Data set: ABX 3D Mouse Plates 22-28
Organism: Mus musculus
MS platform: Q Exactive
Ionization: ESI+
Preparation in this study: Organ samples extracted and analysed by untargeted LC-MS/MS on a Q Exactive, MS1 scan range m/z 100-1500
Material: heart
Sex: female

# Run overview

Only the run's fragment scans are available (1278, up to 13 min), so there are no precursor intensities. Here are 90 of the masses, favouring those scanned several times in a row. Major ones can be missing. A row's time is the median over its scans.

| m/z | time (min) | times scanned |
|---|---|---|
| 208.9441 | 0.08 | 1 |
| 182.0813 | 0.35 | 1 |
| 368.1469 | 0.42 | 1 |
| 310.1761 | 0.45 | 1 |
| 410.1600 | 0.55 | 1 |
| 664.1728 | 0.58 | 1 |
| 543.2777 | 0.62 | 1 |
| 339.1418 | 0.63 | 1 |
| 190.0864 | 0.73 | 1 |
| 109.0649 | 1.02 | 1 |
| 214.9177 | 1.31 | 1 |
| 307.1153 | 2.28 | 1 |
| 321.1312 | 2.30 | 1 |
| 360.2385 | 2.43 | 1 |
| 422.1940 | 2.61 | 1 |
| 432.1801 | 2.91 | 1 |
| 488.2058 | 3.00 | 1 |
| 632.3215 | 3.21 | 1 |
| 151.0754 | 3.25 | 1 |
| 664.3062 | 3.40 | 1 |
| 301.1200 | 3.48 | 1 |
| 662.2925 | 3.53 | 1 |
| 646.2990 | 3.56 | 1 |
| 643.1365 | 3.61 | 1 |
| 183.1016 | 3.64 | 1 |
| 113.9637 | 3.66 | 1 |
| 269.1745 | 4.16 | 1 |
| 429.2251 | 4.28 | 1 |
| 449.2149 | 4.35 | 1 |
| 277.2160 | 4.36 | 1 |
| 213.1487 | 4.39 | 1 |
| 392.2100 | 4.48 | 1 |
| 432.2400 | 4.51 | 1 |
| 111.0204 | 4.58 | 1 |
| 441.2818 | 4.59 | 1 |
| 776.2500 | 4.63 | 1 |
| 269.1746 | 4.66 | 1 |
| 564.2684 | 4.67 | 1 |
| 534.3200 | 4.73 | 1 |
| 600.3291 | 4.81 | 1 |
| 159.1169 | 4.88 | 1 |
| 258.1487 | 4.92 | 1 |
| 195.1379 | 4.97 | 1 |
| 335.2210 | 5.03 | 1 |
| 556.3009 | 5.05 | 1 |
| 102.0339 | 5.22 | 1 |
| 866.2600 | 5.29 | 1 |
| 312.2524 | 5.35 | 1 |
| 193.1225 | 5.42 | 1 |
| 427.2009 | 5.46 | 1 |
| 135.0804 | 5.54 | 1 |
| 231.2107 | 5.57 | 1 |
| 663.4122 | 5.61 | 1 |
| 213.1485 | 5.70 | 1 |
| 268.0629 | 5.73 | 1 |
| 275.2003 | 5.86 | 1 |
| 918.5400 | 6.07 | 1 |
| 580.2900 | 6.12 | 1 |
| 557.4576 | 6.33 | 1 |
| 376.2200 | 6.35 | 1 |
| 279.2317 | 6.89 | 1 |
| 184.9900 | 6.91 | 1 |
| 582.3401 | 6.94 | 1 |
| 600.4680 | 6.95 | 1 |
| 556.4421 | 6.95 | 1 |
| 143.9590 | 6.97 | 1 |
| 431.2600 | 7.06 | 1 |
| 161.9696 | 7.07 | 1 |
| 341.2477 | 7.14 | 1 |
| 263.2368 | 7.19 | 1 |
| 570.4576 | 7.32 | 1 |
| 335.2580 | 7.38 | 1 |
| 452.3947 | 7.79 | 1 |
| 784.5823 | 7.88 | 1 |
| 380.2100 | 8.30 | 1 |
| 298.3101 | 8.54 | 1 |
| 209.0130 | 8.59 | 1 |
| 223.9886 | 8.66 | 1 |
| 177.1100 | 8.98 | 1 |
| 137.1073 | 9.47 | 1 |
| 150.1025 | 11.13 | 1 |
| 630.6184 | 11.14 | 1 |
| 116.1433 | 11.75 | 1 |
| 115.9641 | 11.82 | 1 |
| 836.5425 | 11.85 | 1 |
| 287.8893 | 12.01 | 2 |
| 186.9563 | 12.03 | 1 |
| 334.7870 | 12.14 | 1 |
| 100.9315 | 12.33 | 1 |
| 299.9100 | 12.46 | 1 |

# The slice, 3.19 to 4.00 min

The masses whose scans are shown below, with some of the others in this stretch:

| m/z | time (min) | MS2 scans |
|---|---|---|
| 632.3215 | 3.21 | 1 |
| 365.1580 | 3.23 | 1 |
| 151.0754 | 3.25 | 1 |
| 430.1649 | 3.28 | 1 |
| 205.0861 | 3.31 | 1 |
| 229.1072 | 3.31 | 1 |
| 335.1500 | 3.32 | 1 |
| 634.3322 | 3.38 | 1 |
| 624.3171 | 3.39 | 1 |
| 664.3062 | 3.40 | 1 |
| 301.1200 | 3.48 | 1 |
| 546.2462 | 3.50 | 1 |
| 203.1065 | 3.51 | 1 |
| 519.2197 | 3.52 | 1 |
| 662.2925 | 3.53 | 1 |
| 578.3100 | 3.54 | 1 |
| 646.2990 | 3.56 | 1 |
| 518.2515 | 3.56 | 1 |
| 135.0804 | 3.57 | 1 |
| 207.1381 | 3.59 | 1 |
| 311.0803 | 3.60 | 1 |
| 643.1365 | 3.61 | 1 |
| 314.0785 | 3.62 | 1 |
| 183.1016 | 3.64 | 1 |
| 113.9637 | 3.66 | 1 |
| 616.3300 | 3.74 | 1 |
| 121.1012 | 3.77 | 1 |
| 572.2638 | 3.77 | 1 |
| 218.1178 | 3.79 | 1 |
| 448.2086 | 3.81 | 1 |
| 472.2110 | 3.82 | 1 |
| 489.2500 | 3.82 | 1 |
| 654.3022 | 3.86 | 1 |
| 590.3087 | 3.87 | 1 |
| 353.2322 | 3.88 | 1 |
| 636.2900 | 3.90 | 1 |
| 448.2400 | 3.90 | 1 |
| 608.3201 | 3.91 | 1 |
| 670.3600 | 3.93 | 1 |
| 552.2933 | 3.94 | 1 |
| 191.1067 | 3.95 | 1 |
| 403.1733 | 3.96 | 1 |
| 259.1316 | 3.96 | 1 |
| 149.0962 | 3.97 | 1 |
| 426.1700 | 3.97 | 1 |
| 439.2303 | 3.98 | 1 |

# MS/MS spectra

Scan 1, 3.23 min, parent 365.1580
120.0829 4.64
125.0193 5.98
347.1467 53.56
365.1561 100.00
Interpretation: Best ion formula, uncertain: C17H26NaO7+. This scan alone may not settle the call.
Fragment ions:
  347.1467 C17H24NaO6+ (H2O lost)
  365.1561 C17H26NaO7+ (precursor)

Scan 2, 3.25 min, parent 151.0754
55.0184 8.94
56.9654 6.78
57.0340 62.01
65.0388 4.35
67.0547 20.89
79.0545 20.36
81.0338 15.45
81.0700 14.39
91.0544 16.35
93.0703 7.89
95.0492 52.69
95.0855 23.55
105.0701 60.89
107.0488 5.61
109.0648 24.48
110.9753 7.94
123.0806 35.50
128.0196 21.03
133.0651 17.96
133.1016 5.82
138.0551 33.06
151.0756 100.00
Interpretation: The ion is C9H11O2+.
Fragment ions:
  55.0184 C3H3O+ (C6H8O lost)
  57.0340 C3H5O+ (C6H6O lost)
  65.0388 C5H5+ (C4H6O2 lost)
  67.0547 C5H7+ (C4H4O2 lost)
  79.0545 C6H7+ (C3H4O2 lost)
  81.0338 C5H5O+ (C4H6O lost)
  81.0700 C6H9+ (C3H2O2 lost)
  91.0544 C7H7+ (C2H4O2 lost)
  93.0703 C7H9+ (C2H2O2 lost)
  95.0492 C6H7O+ (C3H4O lost)
  95.0855 C7H11+ (C2O2 lost)
  105.0701 C8H9+ (CH2O2 lost)
  107.0488 C7H7O+ (C2H4O lost)
  109.0648 C7H9O+ (C2H2O lost)
  123.0806 C8H11O+ (CO lost)
  133.0651 C9H9O+ (H2O lost)
  151.0756 C9H11O2+ (precursor)

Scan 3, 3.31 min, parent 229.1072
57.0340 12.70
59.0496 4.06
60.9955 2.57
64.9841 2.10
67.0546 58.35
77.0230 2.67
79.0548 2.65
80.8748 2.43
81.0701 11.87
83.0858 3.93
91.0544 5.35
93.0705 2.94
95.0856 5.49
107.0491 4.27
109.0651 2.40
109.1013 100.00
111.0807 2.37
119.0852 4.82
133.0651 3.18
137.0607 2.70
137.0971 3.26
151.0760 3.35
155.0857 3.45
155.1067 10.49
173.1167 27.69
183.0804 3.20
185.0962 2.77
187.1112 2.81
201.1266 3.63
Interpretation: Best ion formula, uncertain: C11H17O5+. The call may need more than this one scan.
Fragment ions:
  57.0340 C3H5O+
  59.0496 C3H7O+
  67.0546 C5H7+
  81.0701 C6H9+
  91.0544 C7H7+
  95.0856 C7H11+
  107.0491 C7H7O+
  109.1013 C8H13+
  119.0852 C9H11+
  155.1067 C9H15O2+ (C2H2O3 lost)
  173.1167 C9H17O3+ (C2O2 lost)
Ranked candidates for C11H16O5 [M+H]+:
  COC(=O)C1C(O)OC2OCC3CCC1C32: 12%
  loganetin, COC(=O)C1=COC(O)C2C1CC(O)C2C: 8%
  none of these: 80%

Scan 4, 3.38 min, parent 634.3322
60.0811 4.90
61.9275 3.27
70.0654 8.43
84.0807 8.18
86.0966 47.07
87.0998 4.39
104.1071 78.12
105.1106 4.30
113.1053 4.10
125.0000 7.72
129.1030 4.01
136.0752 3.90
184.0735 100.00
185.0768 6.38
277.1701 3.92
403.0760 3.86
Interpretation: C30H53NO11P+; most likely C30H52NO11P as [M+H]+. No structure assigned.
Fragment ions:
  60.0811 C3H10N+
  70.0654 C4H8N+
  84.0807 C5H10N+
  86.0966 C5H12N+
  104.1071 C5H14NO+
  125.0000 C2H6O4P+
  184.0735 C5H15NO4P+

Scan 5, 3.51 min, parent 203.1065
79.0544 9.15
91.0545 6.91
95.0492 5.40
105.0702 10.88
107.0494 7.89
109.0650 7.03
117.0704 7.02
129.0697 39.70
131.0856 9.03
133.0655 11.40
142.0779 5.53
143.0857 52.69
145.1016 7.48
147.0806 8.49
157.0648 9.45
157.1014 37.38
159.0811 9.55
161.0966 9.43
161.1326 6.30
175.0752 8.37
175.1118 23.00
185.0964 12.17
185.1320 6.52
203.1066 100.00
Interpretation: The ion is C13H15O2+.
Fragment ions:
  79.0544 C6H7+
  91.0545 C7H7+
  95.0492 C6H7O+
  105.0702 C8H9+ (C5H6O2 lost)
  107.0494 C7H7O+ (C6H8O lost)
  109.0650 C7H9O+ (C6H6O lost)
  117.0704 C9H9+ (C4H6O2 lost)
  129.0697 C10H9+ (C3H6O2 lost)
  131.0856 C10H11+ (C3H4O2 lost)
  133.0655 C9H9O+ (C4H6O lost)
  142.0779 C11H10+•
  143.0857 C11H11+ (C2H4O2 lost)
  145.1016 C11H13+ (C2H2O2 lost)
  147.0806 C10H11O+ (C3H4O lost)
  157.0648 C11H9O+ (C2H6O lost)
  157.1014 C12H13+ (CH2O2 lost)
  159.0811 C11H11O+ (C2H4O lost)
  161.0966 C11H13O+ (C2H2O lost)
  175.0752 C11H11O2+ (C2H4 lost)
  175.1118 C12H15O+ (CO lost)
  185.0964 C13H13O+ (H2O lost)
  203.1066 C13H15O2+ (precursor)

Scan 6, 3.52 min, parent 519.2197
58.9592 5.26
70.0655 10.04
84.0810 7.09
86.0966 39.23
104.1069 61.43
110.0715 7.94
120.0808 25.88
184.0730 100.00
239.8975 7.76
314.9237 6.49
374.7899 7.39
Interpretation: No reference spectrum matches. No formula scored well. By mass alone: 120.0808 C8H10N+, 110.0715 C5H8N3+, 104.1069 C5H14NO+, 86.0966 C5H12N+, 84.0810 C5H10N+, 70.0655 C4H8N+.

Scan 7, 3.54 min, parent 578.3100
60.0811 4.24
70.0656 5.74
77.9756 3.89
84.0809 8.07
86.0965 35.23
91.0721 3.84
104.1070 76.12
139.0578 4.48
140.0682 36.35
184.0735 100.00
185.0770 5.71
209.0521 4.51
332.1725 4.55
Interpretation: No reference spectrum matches. No formula scored well. By mass alone: 104.1070 C5H14NO+, 86.0965 C5H12N+, 84.0809 C5H10N+, 70.0656 C4H8N+.

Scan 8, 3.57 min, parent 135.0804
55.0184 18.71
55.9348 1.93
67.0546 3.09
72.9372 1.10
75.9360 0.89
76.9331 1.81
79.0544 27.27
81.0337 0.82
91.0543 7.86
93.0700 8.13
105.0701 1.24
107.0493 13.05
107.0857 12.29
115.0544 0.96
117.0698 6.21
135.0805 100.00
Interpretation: The ion is C9H11O+.
Fragment ions:
  55.0184 C3H3O+ (C6H8 lost)
  67.0546 C5H7+ (C4H4O lost)
  79.0544 C6H7+ (C3H4O lost)
  91.0543 C7H7+ (C2H4O lost)
  93.0700 C7H9+ (C2H2O lost)
  105.0701 C8H9+ (CH2O lost)
  107.0493 C7H7O+ (C2H4 lost)
  107.0857 C8H11+ (CO lost)
  117.0698 C9H9+ (H2O lost)
  135.0805 C9H11O+ (precursor)
Ranked candidates for C9H12O2 [M+H-H2O]+:
  3a-hydroxy-5,6,7,7a-tetrahydro-4H-inden-1-one, O=C1C=CC2(O)CCCCC12: 5%
  7-hydroxy-3a,4,5,6,7,7a-hexahydroinden-1-one, O=C1C=CC2CCCC(O)C12: 3%
  3-(cyclohexen-1-yl)prop-2-enoic acid, O=C(O)C=CC1=CCCCC1: 3%
  none of these: 89%

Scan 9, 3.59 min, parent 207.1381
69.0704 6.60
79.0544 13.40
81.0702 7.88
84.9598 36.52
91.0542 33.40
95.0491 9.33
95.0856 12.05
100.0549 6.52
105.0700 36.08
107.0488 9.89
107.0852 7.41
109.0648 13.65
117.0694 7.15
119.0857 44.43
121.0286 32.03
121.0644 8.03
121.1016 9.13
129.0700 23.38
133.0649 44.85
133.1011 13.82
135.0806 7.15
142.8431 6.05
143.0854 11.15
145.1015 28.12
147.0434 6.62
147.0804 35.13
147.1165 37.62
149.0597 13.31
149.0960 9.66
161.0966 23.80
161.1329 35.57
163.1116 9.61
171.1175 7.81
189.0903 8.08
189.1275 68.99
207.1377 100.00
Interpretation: C13H19O2+; most likely C13H18O2 as [M+H]+. No structure assigned.
Fragment ions:
  69.0704 C5H9+
  79.0544 C6H7+
  81.0702 C6H9+
  91.0542 C7H7+
  95.0491 C6H7O+
  95.0856 C7H11+
  105.0700 C8H9+
  107.0488 C7H7O+
  107.0852 C8H11+
  109.0648 C7H9O+ (C6H10O lost)
  117.0694 C9H9+ (C4H10O2 lost)
  119.0857 C9H11+ (C4H8O2 lost)
  121.0286 C7H5O2+ (C6H14 lost)
  121.0644 C8H9O+ (C5H10O lost)
  121.1016 C9H13+ (C4H6O2 lost)
  129.0700 C10H9+
  133.0649 C9H9O+ (C4H10O lost)
  133.1011 C10H13+ (C3H6O2 lost)
  135.0806 C9H11O+ (C4H8O lost)
  143.0854 C11H11+
  145.1015 C11H13+ (C2H6O2 lost)
  147.0804 C10H11O+ (C3H8O lost)
  147.1165 C11H15+ (C2H4O2 lost)
  149.0597 C9H9O2+ (C4H10 lost)
  149.0960 C10H13O+ (C3H6O lost)
  161.0966 C11H13O+ (C2H6O lost)
  161.1329 C12H17+ (CH2O2 lost)
  163.1116 C11H15O+ (C2H4O lost)
  171.1175 C13H15+ (2 H2O lost)
  189.1275 C13H17O+ (H2O lost)
  207.1377 C13H19O2+ (precursor)
Ranked candidates for C13H18O2 [M+H]+:
  CC1=CCC2(O1)C(C)=CC(=O)CC2(C)C: 5%
  4-Oxo-b-ionone, CC(=O)C=CC1=C(C)C(=O)CCC1(C)C: 5%
  3,5,5-trimethyl-4-[(E)-3-oxobut-1-enyl]cyclohex-2-en-1-one, CC(=O)C=CC1C(C)=CC(=O)CC1(C)C: 5%
  C=C1C=CCC(C)(C)C1(O)C=CC(C)=O: 3%
  none of these: 82%

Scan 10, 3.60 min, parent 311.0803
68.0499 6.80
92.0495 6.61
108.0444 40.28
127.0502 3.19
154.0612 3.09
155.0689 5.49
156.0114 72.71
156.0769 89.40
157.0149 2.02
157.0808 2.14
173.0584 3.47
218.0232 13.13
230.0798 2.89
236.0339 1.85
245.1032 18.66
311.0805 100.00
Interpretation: Sulfadimethoxine, C12H14N4O4S, [M+H]+, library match (level 2). SMILES COc1nc(NS(=O)(=O)c2ccc(N)cc2)cc(OC)n1 Ambiguous: Sulfadoxine (COc1ncnc(NS(=O)(=O)c2ccc(N)cc2)c1OC) fits too.
Fragment ions:
  92.0495 C6H6N+
  108.0444 C6H6NO+
  127.0502 C5H7N2O2+
  154.0612 C6H8N3O2+
  156.0114 C6H6NO2S+
  156.0769 C6H10N3O2+
  218.0232 C6H8N3O4S+ (C6H7N lost)
  245.1032 C12H13N4O2+ (H2O2S lost)
  311.0805 C12H15N4O4S+ (precursor)

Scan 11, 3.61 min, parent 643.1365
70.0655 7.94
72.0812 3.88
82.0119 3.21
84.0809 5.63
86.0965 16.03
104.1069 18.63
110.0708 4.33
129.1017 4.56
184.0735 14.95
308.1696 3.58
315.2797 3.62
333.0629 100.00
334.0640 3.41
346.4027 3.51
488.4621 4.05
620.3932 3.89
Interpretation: Appears at about the same time as scan 10, and the two masses fit one molecule, C12H14N4O4S, as [M+H]+ there and [2M+Na]+ here. The ion is then C24H28N8NaO8S2+.
Fragment ions:
  70.0655 C4H8N+
  84.0809 C5H10N+
  86.0965 C5H12N+
  104.1069 C5H14NO+
  110.0708 C5H8N3+
  129.1017 C6H13N2O+

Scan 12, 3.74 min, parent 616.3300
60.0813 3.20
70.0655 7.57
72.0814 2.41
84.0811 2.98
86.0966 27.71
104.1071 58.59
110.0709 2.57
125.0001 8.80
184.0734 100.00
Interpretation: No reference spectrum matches. No formula scored well. By mass alone: 104.1071 C5H14NO+, 86.0966 C5H12N+, 70.0655 C4H8N+.

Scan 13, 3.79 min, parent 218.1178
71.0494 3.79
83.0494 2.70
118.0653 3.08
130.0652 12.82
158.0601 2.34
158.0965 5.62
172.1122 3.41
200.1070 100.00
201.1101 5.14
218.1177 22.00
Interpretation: C13H16NO2+; most likely C13H15NO2 as [M+H]+. No structure assigned.
Fragment ions:
  130.0652 C9H8N+ (C4H8O2 lost)
  158.0965 C11H12N+ (C2H4O2 lost)
  200.1070 C13H14NO+ (H2O lost)
  218.1177 C13H16NO2+ (precursor)
Ranked candidates for C13H15NO2 [M+H]+:
  4-(1H-indol-3-yl)-3-methylbutanoic acid, CC(CC(=O)O)Cc1c[nH]c2ccccc12: 15%
  1-hydroxy-1-(1H-indol-3-yl)-3-methylbutan-2-one, CC(C)C(=O)C(O)c1c[nH]c2ccccc12: 11%
  none of these: 74%

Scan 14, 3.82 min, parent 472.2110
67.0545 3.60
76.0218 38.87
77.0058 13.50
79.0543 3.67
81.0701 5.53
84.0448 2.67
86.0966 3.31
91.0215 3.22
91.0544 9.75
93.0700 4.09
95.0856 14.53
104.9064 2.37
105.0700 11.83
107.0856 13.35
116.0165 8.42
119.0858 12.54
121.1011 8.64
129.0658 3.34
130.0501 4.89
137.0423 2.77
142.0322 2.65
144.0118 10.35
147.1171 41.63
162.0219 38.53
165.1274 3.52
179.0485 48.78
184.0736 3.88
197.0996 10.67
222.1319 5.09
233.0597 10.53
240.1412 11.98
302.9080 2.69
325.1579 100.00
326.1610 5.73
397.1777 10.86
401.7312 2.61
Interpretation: C21H34N3O7S+; most likely C21H33N3O7S as [M+H]+. No structure assigned. Likely class: Carboxylic acids and derivatives.
Fragment ions:
  76.0218 C2H6NS+
  77.0058 C2H5OS+
  81.0701 C6H9+
  91.0544 C7H7+
  93.0700 C7H9+
  95.0856 C7H11+
  105.0700 C8H9+
  107.0856 C8H11+
  116.0165 C4H6NOS+
  119.0858 C9H11+
  121.1011 C9H13+
  130.0501 C5H8NO3+
  144.0118 C5H6NO2S+
  147.1171 C11H15+
  162.0219 C5H8NO3S+
  197.0996 C11H17OS+
  222.1319 C13H20NS+
  240.1412 C13H22NOS+
  325.1579 C16H25N2O3S+

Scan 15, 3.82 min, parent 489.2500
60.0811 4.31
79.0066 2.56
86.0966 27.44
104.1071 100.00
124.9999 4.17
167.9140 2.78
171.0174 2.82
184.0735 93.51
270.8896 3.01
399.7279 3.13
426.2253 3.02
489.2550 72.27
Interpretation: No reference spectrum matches. No formula scored well. By mass alone: 104.1071 C5H14NO+, 86.0966 C5H12N+.

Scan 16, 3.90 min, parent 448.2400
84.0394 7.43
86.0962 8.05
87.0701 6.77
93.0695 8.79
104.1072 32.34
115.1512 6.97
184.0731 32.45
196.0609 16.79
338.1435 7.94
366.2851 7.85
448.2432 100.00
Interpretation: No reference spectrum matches. No formula scored well. By mass alone: 104.1072 C5H14NO+, 93.0695 C7H9+, 86.0962 C5H12N+.

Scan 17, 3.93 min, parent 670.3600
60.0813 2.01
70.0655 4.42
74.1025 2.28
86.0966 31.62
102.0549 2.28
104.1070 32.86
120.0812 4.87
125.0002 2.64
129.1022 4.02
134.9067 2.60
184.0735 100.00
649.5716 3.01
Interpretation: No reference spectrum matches. No formula scored well. By mass alone: 104.1070 C5H14NO+, 86.0966 C5H12N+.

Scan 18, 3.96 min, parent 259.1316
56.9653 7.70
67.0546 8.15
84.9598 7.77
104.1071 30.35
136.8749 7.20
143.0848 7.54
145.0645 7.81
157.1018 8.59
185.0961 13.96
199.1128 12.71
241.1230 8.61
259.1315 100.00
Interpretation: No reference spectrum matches. Formula candidates: C10H20N4O2P+ 0.14. By mass alone: 157.1018 C12H13+, 104.1071 C5H14NO+, 67.0546 C5H7+.

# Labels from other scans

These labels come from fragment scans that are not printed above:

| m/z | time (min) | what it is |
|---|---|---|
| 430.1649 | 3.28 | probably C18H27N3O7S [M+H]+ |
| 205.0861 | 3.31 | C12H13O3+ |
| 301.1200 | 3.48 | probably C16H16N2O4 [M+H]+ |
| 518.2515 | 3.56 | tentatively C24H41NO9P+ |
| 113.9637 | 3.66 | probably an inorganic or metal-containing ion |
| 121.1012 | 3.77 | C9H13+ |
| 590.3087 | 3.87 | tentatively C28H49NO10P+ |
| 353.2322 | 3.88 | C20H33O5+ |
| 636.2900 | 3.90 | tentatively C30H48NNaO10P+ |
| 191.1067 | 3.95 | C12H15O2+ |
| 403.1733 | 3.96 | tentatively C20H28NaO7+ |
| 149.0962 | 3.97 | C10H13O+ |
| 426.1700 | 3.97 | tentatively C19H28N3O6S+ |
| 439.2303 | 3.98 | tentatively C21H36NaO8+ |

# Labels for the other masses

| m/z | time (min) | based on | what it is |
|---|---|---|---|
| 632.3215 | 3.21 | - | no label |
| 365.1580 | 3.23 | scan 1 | tentatively C17H26NaO7+ |
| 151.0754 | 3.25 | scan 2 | C9H11O2+ |
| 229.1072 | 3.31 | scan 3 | tentatively C11H17O5+ |
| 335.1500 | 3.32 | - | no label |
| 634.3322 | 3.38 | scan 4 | probably C30H52NO11P [M+H]+ |
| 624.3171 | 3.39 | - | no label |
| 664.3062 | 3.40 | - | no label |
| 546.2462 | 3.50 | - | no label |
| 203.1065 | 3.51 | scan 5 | C13H15O2+ |
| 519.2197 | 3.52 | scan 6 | no label |
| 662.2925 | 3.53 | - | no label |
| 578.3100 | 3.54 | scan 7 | no label |
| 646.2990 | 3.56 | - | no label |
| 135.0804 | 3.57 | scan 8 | C9H11O+ |
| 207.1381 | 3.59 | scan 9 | probably C13H18O2 [M+H]+ |
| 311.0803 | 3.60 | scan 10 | putatively Sulfadimethoxine or an isomer, C12H14N4O4S [M+H]+, often an added standard |
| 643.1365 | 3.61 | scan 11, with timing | probably [2M+Na]+ of the molecule that gives 311.0803 (putatively Sulfadimethoxine or an isomer), often an added standard |
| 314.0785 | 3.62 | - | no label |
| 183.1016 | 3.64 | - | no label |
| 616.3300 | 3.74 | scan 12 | no label |
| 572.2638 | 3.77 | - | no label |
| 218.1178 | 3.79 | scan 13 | probably C13H15NO2 [M+H]+ |
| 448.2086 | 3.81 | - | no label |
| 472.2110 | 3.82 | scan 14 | probably C21H33N3O7S [M+H]+ |
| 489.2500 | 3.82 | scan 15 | no label |
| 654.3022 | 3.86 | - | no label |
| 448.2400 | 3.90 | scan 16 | no label |
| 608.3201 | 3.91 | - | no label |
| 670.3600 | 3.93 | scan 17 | no label |
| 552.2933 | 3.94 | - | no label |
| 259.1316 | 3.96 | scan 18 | no label |

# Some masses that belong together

- At 3.60 min, 2 masses probably come from one molecule, putatively Sulfadimethoxine or an isomer (C12H14N4O4S), often an added standard: 311.0803 [M+H]+ and 643.1365 [2M+Na]+.